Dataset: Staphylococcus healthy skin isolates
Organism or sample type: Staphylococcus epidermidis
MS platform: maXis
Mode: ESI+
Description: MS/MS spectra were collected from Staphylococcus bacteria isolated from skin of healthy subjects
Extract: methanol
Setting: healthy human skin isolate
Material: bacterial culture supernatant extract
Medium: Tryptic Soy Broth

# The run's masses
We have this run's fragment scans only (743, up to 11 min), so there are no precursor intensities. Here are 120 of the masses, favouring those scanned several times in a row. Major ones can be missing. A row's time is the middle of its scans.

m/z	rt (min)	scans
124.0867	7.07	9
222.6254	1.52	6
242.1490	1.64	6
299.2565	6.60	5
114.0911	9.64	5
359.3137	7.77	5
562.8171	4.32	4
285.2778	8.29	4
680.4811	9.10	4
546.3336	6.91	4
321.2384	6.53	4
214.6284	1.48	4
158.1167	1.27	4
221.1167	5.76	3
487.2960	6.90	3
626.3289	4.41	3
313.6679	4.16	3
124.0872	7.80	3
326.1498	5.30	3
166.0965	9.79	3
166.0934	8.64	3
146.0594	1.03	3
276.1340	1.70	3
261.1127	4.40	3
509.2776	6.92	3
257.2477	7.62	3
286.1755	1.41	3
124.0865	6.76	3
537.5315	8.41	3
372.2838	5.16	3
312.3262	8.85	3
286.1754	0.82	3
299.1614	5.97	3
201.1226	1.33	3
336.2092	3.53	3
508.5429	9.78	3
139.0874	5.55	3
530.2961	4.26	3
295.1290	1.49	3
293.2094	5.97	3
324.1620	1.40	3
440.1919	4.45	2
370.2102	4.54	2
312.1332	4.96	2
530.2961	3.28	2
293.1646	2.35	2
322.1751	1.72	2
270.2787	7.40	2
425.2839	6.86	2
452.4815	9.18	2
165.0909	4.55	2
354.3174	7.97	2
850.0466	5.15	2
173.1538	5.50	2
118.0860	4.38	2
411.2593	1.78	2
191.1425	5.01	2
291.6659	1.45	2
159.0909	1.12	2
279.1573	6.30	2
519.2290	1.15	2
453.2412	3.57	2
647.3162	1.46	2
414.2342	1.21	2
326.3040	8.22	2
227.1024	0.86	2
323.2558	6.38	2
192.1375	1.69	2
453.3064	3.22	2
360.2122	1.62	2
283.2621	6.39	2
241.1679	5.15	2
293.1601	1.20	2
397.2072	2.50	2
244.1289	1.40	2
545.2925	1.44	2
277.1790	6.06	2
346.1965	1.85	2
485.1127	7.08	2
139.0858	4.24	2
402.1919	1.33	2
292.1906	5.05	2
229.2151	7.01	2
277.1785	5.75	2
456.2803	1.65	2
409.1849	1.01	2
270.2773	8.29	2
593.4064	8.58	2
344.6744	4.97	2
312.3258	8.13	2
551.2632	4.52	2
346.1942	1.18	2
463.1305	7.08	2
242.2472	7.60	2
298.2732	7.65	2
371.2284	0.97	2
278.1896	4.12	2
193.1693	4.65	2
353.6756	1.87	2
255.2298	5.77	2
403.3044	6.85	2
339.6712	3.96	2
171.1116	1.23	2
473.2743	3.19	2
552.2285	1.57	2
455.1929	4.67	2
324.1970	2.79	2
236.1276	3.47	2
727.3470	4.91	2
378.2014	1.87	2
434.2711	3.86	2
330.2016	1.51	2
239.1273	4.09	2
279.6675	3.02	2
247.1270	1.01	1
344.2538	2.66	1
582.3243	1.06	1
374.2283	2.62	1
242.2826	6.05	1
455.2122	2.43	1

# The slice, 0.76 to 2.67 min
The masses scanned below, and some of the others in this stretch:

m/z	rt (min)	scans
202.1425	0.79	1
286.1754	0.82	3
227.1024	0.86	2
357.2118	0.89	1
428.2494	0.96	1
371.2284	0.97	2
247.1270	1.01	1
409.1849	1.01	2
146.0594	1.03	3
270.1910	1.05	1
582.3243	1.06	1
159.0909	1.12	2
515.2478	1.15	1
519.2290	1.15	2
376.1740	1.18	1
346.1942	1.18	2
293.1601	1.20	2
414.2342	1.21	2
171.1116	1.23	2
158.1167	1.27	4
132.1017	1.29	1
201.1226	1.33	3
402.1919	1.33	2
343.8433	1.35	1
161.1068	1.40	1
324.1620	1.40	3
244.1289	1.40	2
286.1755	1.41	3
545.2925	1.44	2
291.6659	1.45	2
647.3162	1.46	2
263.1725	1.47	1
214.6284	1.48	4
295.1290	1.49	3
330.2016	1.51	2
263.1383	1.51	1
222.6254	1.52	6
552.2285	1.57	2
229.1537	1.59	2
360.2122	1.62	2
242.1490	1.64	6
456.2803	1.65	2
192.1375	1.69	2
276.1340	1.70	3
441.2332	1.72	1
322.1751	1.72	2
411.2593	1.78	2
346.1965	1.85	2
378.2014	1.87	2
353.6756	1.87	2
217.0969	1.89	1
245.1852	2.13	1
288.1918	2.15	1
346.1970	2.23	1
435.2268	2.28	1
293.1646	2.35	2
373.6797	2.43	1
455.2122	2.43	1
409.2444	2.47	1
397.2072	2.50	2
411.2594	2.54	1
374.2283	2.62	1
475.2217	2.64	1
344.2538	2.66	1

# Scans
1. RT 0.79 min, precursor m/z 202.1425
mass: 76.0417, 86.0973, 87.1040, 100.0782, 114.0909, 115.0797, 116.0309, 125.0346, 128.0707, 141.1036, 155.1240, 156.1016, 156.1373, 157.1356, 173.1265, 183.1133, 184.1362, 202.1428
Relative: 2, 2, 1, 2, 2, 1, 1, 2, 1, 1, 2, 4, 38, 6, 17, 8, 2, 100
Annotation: Likely formula C10H19NO3 ([M+H]+, ion C10H20NO3+).
Peak assignments: 86.0973 C5H12N+; 114.0909 C6H12NO+ (C4H8O2 lost); 156.1016 C8H14NO2+ (C2H6O lost); 156.1373 C9H18NO+ (CH2O2 lost); 202.1428 C10H20NO3+ precursor

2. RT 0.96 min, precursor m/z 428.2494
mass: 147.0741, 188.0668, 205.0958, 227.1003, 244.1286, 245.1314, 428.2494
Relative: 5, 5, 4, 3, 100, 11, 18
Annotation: Likely formula C19H33N5O6 ([M+H]+, ion C19H34N5O6+).
Peak assignments: 188.0668 C6H10N3O4+; 244.1286 C10H18N3O4+; 428.2494 C19H34N5O6+ precursor
Ranked candidates for C19H33N5O6 [M+H]+: CC(C)CC(NC(=O)C(C)N)C(=O)N1CCCC1C(=O)NC(CCC(N)=O)C(=O)O (in silico): 0.13; CCC(C)C(NC(=O)C(C)N)C(=O)N1CCCC1C(=O)NC(CCC(N)=O)C(=O)O (in silico): 0.08; none of these: 0.79

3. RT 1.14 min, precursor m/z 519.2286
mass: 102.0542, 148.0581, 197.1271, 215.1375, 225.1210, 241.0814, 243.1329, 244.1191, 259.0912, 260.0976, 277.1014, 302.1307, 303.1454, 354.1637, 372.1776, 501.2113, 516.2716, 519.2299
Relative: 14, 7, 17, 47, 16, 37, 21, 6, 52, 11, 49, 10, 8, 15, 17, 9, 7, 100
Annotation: Likely formula C21H34N4O11 ([M+H]+, ion C21H35N4O11+). Likely class: Polypeptides.
Peak assignments: 102.0542 C4H8NO2+; 197.1271 C10H17N2O2+; 215.1375 C10H19N2O3+; 241.0814 C10H13N2O5+; 243.1329 C11H19N2O4+; 244.1191 C11H18NO5+; 259.0912 C10H15N2O6+; 260.0976 C7H18NO9+; 303.1454 C14H23O7+; 354.1637 C16H24N3O6+; 372.1776 C16H26N3O7+; 519.2299 C21H35N4O11+ precursor

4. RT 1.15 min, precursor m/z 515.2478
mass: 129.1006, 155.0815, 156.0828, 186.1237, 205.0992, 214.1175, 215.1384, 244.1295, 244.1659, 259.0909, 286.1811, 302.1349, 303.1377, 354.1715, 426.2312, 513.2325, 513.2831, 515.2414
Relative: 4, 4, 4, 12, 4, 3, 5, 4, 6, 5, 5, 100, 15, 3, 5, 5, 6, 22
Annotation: Likely formula C21H34N6O9 ([M+H]+, ion C21H35N6O9+).
Peak assignments: 155.0815 C7H11N2O2+; 186.1237 C8H16N3O2+; 215.1384 C10H19N2O3+; 244.1295 C10H18N3O4+; 244.1659 C11H22N3O3+; 286.1811 C18H24NO2+; 515.2414 C21H35N6O9+ precursor
Ranked candidates for C21H34N6O9 [M+H]+: CC(C)C(NC(=O)C(N)CC(N)=O)C(=O)N1CCCC1C(=O)NCC(=O)NC(CCC(=O)O)C(=O)O (in silico): 0.13; none of these: 0.87

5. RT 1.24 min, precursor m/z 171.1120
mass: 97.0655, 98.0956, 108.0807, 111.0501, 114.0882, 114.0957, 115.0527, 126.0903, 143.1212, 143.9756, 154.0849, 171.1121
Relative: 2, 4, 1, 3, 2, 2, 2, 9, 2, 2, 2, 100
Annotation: The ion is C8H15N2O2+. May be an in-source fragment.
Peak assignments: 97.0655 C6H9O+ (C2H6N2O lost); 98.0956 C6H12N+ (C2H3NO2 lost); 108.0807 C7H10N+ (CH5NO2 lost); 126.0903 C7H12NO+ (CH3NO lost); 154.0849 C8H12NO2+ (NH3 lost); 171.1121 C8H15N2O2+ precursor

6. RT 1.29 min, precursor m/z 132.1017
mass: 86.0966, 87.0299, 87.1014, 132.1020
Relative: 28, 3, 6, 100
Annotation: Likely formula C6H13NO2 ([M+H]+, ion C6H14NO2+).
Peak assignments: 86.0966 C5H12N+ (CH2O2 lost); 132.1020 C6H14NO2+ precursor
Ranked candidates for C6H13NO2 [M+H]+: Leucine, CC(C)CC(N)C(=O)O: 0.10; Isoleucine, CCC(C)C(N)C(=O)O: 0.07; N-Methylvaline, CNC(C(=O)O)C(C)C: 0.04; none of these: 0.79

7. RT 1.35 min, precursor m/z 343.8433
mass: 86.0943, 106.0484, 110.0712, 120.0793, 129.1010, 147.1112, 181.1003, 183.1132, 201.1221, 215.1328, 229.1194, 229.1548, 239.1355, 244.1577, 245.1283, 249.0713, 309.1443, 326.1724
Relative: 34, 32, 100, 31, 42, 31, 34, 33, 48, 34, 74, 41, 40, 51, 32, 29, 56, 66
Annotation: By mass alone: 106.0484 C3H8NO3+. No formula scored well. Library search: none.

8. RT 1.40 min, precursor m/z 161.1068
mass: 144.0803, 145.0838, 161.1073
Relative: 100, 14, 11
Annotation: Likely formula C10H12N2 ([M+H]+, ion C10H13N2+).
Peak assignments: 144.0803 C10H10N+ (NH3 lost); 161.1073 C10H13N2+ precursor
Ranked candidates for C10H12N2 [M+H]+: Tryptamine, NCCc1c[nH]c2ccccc12: 0.37; Anatabine, C1=CCC(c2cccnc2)NC1: 0.04; 1-methyl-3,4-dihydroisoquinolin-3-amine, CC1=NC(N)Cc2ccccc21: 0.04; none of these: 0.55

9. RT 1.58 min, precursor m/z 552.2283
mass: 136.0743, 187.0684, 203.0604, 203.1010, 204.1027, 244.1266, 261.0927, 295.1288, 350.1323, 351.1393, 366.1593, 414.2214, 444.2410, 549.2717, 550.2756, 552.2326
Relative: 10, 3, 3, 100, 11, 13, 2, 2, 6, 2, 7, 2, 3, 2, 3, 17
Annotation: Likely formula C24H33N5O10 ([M+H]+, ion C24H34N5O10+). Likely class: Polypeptides.
Peak assignments: 366.1593 C12H24N5O8+; 552.2326 C24H34N5O10+ precursor
Ranked candidates for C24H33N5O10 [M+H]+: CC(N)C(=O)NC(CC(=O)O)C(=O)NC(Cc1ccc(O)cc1)C(=O)N1CCCC1C(=O)NC(CO)C(=O)O (in silico): 0.13; CC(NC(=O)C(N)CC(=O)O)C(=O)NC(Cc1ccc(O)cc1)C(=O)N1CCCC1C(=O)NC(CO)C(=O)O: 0.09; none of these: 0.78

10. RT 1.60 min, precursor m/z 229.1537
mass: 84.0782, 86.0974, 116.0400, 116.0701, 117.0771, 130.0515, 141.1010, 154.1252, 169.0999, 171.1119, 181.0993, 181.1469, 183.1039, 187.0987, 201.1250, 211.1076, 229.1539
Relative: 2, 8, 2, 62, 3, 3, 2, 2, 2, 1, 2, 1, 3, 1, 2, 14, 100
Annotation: Likely formula C11H20N2O3 ([M+H]+, ion C11H21N2O3+). Likely class: Carboxylic acids and derivatives.
Peak assignments: 86.0974 C5H12N+; 116.0701 C5H10NO2+; 229.1539 C11H21N2O3+ precursor

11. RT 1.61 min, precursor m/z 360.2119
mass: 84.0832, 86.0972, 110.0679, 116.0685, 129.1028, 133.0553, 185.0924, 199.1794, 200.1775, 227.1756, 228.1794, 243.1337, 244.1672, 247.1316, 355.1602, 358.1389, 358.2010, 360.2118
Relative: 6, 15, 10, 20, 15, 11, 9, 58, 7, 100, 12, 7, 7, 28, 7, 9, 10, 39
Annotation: Likely formula C16H29N3O6 ([M+H]+, ion C16H30N3O6+).
Peak assignments: 86.0972 C5H12N+; 116.0685 C5H10NO2+; 129.1028 C6H13N2O+; 185.0924 C8H13N2O3+; 199.1794 C11H23N2O+; 227.1756 C12H23N2O2+; 243.1337 C11H19N2O4+; 244.1672 C11H22N3O3+; 247.1316 C15H19O3+; 360.2118 C16H30N3O6+ precursor
Ranked candidates for C16H29N3O6 [M+H]+: Leu-Leu-Asp, CC(C)CC(N)C(=O)NC(CC(C)C)C(=O)NC(CC(=O)O)C(=O)O: 0.11; Ile-Ile-Asp, CCC(C)C(N)C(=O)NC(C(=O)NC(CC(=O)O)C(=O)O)C(C)CC: 0.10; Leu-Ile-Asp, CCC(C)C(NC(=O)C(N)CC(C)C)C(=O)NC(CC(=O)O)C(=O)O: 0.10; Ile-Leu-Asp, CCC(C)C(N)C(=O)NC(CC(C)C)C(=O)NC(CC(=O)O)C(=O)O: 0.10; none of these: 0.59

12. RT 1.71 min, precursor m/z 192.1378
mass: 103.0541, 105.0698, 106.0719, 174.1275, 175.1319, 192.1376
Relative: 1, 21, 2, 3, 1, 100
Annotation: Likely formula C12H17NO ([M+H]+, ion C12H18NO+).
Peak assignments: 105.0698 C8H9+ (C4H9NO lost); 174.1275 C12H16N+ (H2O lost); 192.1376 C12H18NO+ precursor

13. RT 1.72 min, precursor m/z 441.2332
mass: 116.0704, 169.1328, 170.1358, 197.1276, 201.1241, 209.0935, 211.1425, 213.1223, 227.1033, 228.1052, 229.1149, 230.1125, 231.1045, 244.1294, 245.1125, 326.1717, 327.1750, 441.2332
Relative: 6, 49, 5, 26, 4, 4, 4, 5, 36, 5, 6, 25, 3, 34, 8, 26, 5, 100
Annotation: Likely formula C20H32N4O7 ([M+H]+, ion C20H33N4O7+).
Peak assignments: 116.0704 C5H10NO2+; 169.1328 C9H17N2O+; 197.1276 C10H17N2O2+; 201.1241 C9H17N2O3+; 211.1425 C11H19N2O2+; 213.1223 C10H17N2O3+; 227.1033 C10H15N2O4+; 229.1149 C5H17N4O6+; 230.1125 C9H16N3O4+; 244.1294 C10H18N3O4+; 245.1125 C10H17N2O5+; 326.1717 C15H24N3O5+; 441.2332 C20H33N4O7+ precursor
Ranked candidates for C20H32N4O7 [M+H]+: CC(C)C(NC(=O)C1CCCN1)C(=O)NC(CCC(=O)O)C(=O)N1CCCC1C(=O)O (in silico): 0.14; none of these: 0.86

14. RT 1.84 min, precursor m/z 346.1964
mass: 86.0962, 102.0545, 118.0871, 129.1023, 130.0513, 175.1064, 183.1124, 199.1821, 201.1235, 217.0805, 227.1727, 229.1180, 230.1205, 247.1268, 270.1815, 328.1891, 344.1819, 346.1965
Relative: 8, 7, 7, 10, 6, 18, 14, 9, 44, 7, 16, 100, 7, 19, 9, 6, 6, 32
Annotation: Likely formula C15H27N3O6 ([M+H]+, ion C15H28N3O6+).
Peak assignments: 86.0962 C5H12N+; 102.0545 C4H8NO2+; 118.0871 C5H12NO2+; 129.1023 C6H13N2O+; 130.0513 C5H8NO3+; 175.1064 C7H15N2O3+; 183.1124 C9H15N2O2+; 199.1821 C11H23N2O+; 201.1235 C9H17N2O3+; 217.0805 C8H13N2O5+; 227.1727 C12H23N2O2+; 229.1180 C10H17N2O4+; 247.1268 C10H19N2O5+ (C5H9NO lost); 270.1815 C13H24N3O3+ (C2H4O3 lost); 328.1891 C15H26N3O5+ (H2O lost); 346.1965 C15H28N3O6+ precursor
Ranked candidates for C15H27N3O6 [M+H]+: Glu-Val-Val, CC(C)C(NC(=O)C(NC(=O)C(N)CCC(=O)O)C(C)C)C(=O)O: 0.05; Asp-Ile-Val, CCC(C)C(NC(=O)C(N)CC(=O)O)C(=O)NC(C(=O)O)C(C)C: 0.05; Val-Glu-Val, CC(C)C(N)C(=O)NC(CCC(=O)O)C(=O)NC(C(=O)O)C(C)C: 0.04; none of these: 0.86

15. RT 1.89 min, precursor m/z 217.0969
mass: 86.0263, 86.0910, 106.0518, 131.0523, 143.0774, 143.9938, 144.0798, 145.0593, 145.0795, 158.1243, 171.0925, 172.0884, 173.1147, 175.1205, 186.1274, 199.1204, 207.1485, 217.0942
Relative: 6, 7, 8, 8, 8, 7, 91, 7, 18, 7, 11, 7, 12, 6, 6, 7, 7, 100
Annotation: Likely formula C12H12N2O2 ([M+H]+, ion C12H13N2O2+).
Peak assignments: 144.0798 C10H10N+ (C2H3NO2 lost); 171.0925 C11H11N2+ (CH2O2 lost)

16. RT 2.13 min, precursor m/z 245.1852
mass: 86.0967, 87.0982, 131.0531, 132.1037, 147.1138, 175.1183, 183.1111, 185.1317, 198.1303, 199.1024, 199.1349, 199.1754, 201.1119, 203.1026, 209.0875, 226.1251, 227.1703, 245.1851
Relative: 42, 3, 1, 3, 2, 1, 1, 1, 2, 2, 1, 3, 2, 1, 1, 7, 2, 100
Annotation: Likely formula C12H24N2O3 ([M+H]+, ion C12H25N2O3+). Likely class: Carboxylic acids and derivatives.
Peak assignments: 86.0967 C5H12N+; 147.1138 C6H15N2O2+ (C6H10O lost); 245.1851 C12H25N2O3+ precursor
Ranked candidates for C12H24N2O3 [M+H]+: Leucylleucine, CC(C)CC(N)C(=O)NC(CC(C)C)C(=O)O: 0.25; H-Leu-Ile-OH, CCC(C)C(NC(=O)C(N)CC(C)C)C(=O)O: 0.07; H-Ile-Leu-OH, CCC(C)C(N)C(=O)NC(CC(C)C)C(=O)O: 0.04; 2-(2-aminohexanoylamino)-4-methylpentanoic acid, CCCCC(N)C(=O)NC(CC(C)C)C(=O)O: 0.03; none of these: 0.61

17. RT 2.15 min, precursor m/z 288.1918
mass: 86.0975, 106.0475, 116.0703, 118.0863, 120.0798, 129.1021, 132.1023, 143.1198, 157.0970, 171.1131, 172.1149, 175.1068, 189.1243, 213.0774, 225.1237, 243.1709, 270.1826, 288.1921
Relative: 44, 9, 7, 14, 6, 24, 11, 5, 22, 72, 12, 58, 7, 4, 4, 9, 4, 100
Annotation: Likely formula C13H25N3O4 ([M+H]+, ion C13H26N3O4+).
Peak assignments: 86.0975 C5H12N+; 116.0703 C5H10NO2+; 118.0863 C5H12NO2+; 120.0798 C8H10N+; 129.1021 C6H13N2O+; 132.1023 C6H14NO2+; 157.0970 C7H13N2O2+; 171.1131 C8H15N2O2+; 175.1068 C7H15N2O3+; 189.1243 C8H17N2O3+ (C5H9NO lost); 225.1237 C11H17N2O3+; 243.1709 C12H23N2O3+ (CH3NO lost); 270.1826 C13H24N3O3+ (H2O lost); 288.1921 C13H26N3O4+ precursor
Ranked candidates for C13H25N3O4 [M+H]+: Ile-Gly-Val, CCC(C)C(N)C(=O)NCC(=O)NC(C(=O)O)C(C)C: 0.05; Leu-Gly-Val, CC(C)CC(N)C(=O)NCC(=O)NC(C(=O)O)C(C)C: 0.05; none of these: 0.90

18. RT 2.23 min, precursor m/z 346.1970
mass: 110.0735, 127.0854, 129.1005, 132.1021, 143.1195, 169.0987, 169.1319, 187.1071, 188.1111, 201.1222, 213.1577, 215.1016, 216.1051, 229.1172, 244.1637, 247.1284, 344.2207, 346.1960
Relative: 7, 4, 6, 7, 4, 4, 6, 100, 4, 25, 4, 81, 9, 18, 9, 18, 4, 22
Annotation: Likely formula C15H27N3O6 ([M+H]+, ion C15H28N3O6+).
Peak assignments: 127.0854 C6H11N2O+; 129.1005 C6H13N2O+; 132.1021 C6H14NO2+; 143.1195 C7H15N2O+; 169.0987 C8H13N2O2+; 169.1319 C9H17N2O+; 187.1071 C8H15N2O3+; 201.1222 C9H17N2O3+; 213.1577 C11H21N2O2+; 215.1016 C9H15N2O4+; 229.1172 C10H17N2O4+; 244.1637 C11H22N3O3+; 247.1284 C10H19N2O5+ (C5H9NO lost); 346.1960 C15H28N3O6+ precursor

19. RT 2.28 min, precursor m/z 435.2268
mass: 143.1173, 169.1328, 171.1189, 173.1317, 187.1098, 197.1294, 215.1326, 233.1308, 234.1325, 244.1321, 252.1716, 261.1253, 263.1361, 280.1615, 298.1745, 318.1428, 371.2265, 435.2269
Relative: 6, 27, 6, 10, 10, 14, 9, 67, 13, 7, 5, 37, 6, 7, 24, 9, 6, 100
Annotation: Best ion formula, uncertain: C18H35N4O6S+. Another ion of the same compound would help confirm this.
Peak assignments: 143.1173 C7H15N2O+; 169.1328 C9H17N2O+; 171.1189 C10H19S+; 173.1317 C13H17+; 197.1294 C10H17N2O2+; 215.1326 C9H19N4S+; 244.1321 C15H18NO2+; 261.1253 C11H21N2O3S+; 263.1361 C9H19N4O5+; 298.1745 C14H24N3O4+; 371.2265 C17H31N4O5+ (CH4OS lost); 435.2269 C18H35N4O6S+ precursor

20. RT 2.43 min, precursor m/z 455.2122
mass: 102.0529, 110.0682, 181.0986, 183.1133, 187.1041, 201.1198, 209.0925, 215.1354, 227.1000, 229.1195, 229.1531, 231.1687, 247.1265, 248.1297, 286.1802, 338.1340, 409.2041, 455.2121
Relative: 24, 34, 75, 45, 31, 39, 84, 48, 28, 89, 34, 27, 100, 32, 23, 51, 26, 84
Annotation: The ion is C20H31N4O8+.
Peak assignments: 181.0986 C9H13N2O2+; 183.1133 C9H15N2O2+; 209.0925 C10H13N2O3+; 229.1531 C11H21N2O3+; 231.1687 C11H23N2O3+; 247.1265 C10H19N2O5+; 286.1802 C18H24NO2+; 338.1340 C15H20N3O6+; 409.2041 C19H29N4O6+ (CH2O2 lost); 455.2121 C20H31N4O8+ precursor

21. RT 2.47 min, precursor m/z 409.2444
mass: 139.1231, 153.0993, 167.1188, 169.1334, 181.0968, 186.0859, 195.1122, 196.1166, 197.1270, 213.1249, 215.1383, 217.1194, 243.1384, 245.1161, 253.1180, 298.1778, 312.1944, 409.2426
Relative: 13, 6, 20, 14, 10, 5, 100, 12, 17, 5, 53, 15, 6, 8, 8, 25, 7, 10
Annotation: Likely formula C20H32N4O5 ([M+H]+, ion C20H33N4O5+).
Peak assignments: 139.1231 C8H15N2+; 167.1188 C9H15N2O+; 169.1334 C9H17N2O+; 181.0968 C9H13N2O2+; 186.0859 C7H12N3O3+; 195.1122 C10H15N2O2+; 197.1270 C10H17N2O2+; 215.1383 C10H19N2O3+; 217.1194 C9H17N2O4+; 243.1384 C16H19O2+; 245.1161 C15H17O3+; 253.1180 C12H17N2O4+; 409.2426 C20H33N4O5+ precursor

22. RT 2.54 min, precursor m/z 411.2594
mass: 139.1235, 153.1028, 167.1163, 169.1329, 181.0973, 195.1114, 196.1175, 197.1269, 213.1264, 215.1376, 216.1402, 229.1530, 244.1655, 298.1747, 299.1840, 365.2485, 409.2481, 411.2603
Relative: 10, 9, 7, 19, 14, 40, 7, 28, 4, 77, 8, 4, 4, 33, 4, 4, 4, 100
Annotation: Likely formula C20H34N4O5 ([M+H]+, ion C20H35N4O5+).
Peak assignments: 139.1235 C8H15N2+; 153.1028 C8H13N2O+; 167.1163 C9H15N2O+; 169.1329 C9H17N2O+; 181.0973 C9H13N2O2+; 195.1114 C10H15N2O2+; 197.1269 C10H17N2O2+; 213.1264 C15H17O+; 215.1376 C10H19N2O3+; 229.1530 C11H21N2O3+; 244.1655 C11H22N3O3+; 298.1747 C14H24N3O4+; 411.2603 C20H35N4O5+ precursor

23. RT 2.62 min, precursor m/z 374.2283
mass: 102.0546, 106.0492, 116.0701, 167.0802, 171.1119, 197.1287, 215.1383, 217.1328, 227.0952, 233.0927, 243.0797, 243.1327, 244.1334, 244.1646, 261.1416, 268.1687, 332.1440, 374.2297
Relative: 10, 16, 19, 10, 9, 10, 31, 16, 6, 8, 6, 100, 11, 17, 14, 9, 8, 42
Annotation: Likely formula C17H31N3O6 ([M+H]+, ion C17H32N3O6+).
Peak assignments: 102.0546 C4H8NO2+; 106.0492 C3H8NO3+; 116.0701 C5H10NO2+; 167.0802 C8H11N2O2+; 171.1119 C8H15N2O2+; 197.1287 C10H17N2O2+; 215.1383 C10H19N2O3+; 243.1327 C11H19N2O4+; 244.1646 C11H22N3O3+; 261.1416 C11H21N2O5+; 374.2297 C17H32N3O6+ precursor

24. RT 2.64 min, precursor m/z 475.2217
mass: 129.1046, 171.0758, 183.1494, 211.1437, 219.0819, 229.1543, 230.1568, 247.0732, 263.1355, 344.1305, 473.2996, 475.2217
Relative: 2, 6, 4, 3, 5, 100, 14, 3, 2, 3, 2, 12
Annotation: Likely formula C20H34N4O7S ([M+H]+, ion C20H35N4O7S+).
Peak assignments: 171.0758 C7H11N2O3+; 183.1494 C10H19N2O+; 229.1543 C11H21N2O3+; 475.2217 C20H35N4O7S+ precursor
Ranked candidates for C20H34N4O7S [M+H]+: CCC(C)C(NC(=O)C1CCCN1C(=O)C(CCSC)NC(=O)C(N)CC(=O)O)C(=O)O (in silico): 0.12; CSCCC(NC(=O)C(N)CC(=O)O)C(=O)N1CCCC1C(=O)NC(CC(C)C)C(=O)O (in silico): 0.04; none of these: 0.84

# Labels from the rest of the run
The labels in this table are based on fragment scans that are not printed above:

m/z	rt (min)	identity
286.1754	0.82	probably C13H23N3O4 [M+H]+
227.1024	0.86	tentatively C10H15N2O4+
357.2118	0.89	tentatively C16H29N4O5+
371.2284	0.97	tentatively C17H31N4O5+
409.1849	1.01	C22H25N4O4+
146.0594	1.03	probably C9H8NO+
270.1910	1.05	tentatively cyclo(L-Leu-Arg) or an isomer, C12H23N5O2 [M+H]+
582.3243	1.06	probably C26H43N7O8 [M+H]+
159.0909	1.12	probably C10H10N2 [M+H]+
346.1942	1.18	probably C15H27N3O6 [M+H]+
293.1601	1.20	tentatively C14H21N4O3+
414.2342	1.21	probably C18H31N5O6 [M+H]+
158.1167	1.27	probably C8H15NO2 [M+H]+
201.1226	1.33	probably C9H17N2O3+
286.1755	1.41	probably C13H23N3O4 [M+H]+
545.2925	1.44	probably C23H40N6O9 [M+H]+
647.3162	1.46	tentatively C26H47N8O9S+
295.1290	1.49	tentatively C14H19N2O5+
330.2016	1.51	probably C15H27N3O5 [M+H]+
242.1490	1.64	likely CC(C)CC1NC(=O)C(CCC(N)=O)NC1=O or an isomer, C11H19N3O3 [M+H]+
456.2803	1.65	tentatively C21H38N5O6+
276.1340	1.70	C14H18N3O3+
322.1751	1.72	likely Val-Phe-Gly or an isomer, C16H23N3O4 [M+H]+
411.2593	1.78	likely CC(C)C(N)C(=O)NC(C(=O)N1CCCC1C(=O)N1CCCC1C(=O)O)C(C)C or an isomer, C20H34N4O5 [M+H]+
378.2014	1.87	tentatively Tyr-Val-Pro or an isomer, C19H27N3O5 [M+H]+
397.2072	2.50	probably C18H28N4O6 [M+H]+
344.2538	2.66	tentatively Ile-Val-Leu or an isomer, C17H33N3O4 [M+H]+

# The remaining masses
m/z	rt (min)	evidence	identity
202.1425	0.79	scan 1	probably C10H19NO3 [M+H]+
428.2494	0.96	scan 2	probably C19H33N5O6 [M+H]+
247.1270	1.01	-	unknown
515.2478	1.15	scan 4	probably C21H34N6O9 [M+H]+
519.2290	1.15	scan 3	probably C21H34N4O11 [M+H]+
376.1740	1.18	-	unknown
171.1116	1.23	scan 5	C8H15N2O2+
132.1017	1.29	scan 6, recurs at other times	probably C6H13NO2 [M+H]+ (perhaps background, or a peak's tail)
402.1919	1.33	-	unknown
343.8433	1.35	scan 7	unknown
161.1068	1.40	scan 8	probably C10H12N2 [M+H]+
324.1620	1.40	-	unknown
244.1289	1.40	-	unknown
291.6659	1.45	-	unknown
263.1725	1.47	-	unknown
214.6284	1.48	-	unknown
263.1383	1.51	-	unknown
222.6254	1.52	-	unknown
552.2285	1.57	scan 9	probably C24H33N5O10 [M+H]+
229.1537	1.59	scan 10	probably C11H20N2O3 [M+H]+
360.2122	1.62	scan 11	probably C16H29N3O6 [M+H]+
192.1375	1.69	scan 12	probably C12H17NO [M+H]+
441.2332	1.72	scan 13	probably C20H32N4O7 [M+H]+
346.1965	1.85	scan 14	probably C15H27N3O6 [M+H]+
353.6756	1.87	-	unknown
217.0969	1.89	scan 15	probably C12H12N2O2 [M+H]+
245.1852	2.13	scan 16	probably C12H24N2O3 [M+H]+
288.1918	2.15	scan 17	probably C13H25N3O4 [M+H]+
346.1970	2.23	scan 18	probably C15H27N3O6 [M+H]+
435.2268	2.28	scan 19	tentatively C18H35N4O6S+
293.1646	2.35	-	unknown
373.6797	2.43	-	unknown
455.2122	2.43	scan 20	C20H31N4O8+
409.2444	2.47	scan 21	probably C20H32N4O5 [M+H]+
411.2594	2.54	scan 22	probably C20H34N4O5 [M+H]+
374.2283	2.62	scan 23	probably C17H31N3O6 [M+H]+
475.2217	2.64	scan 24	probably C20H34N4O7S [M+H]+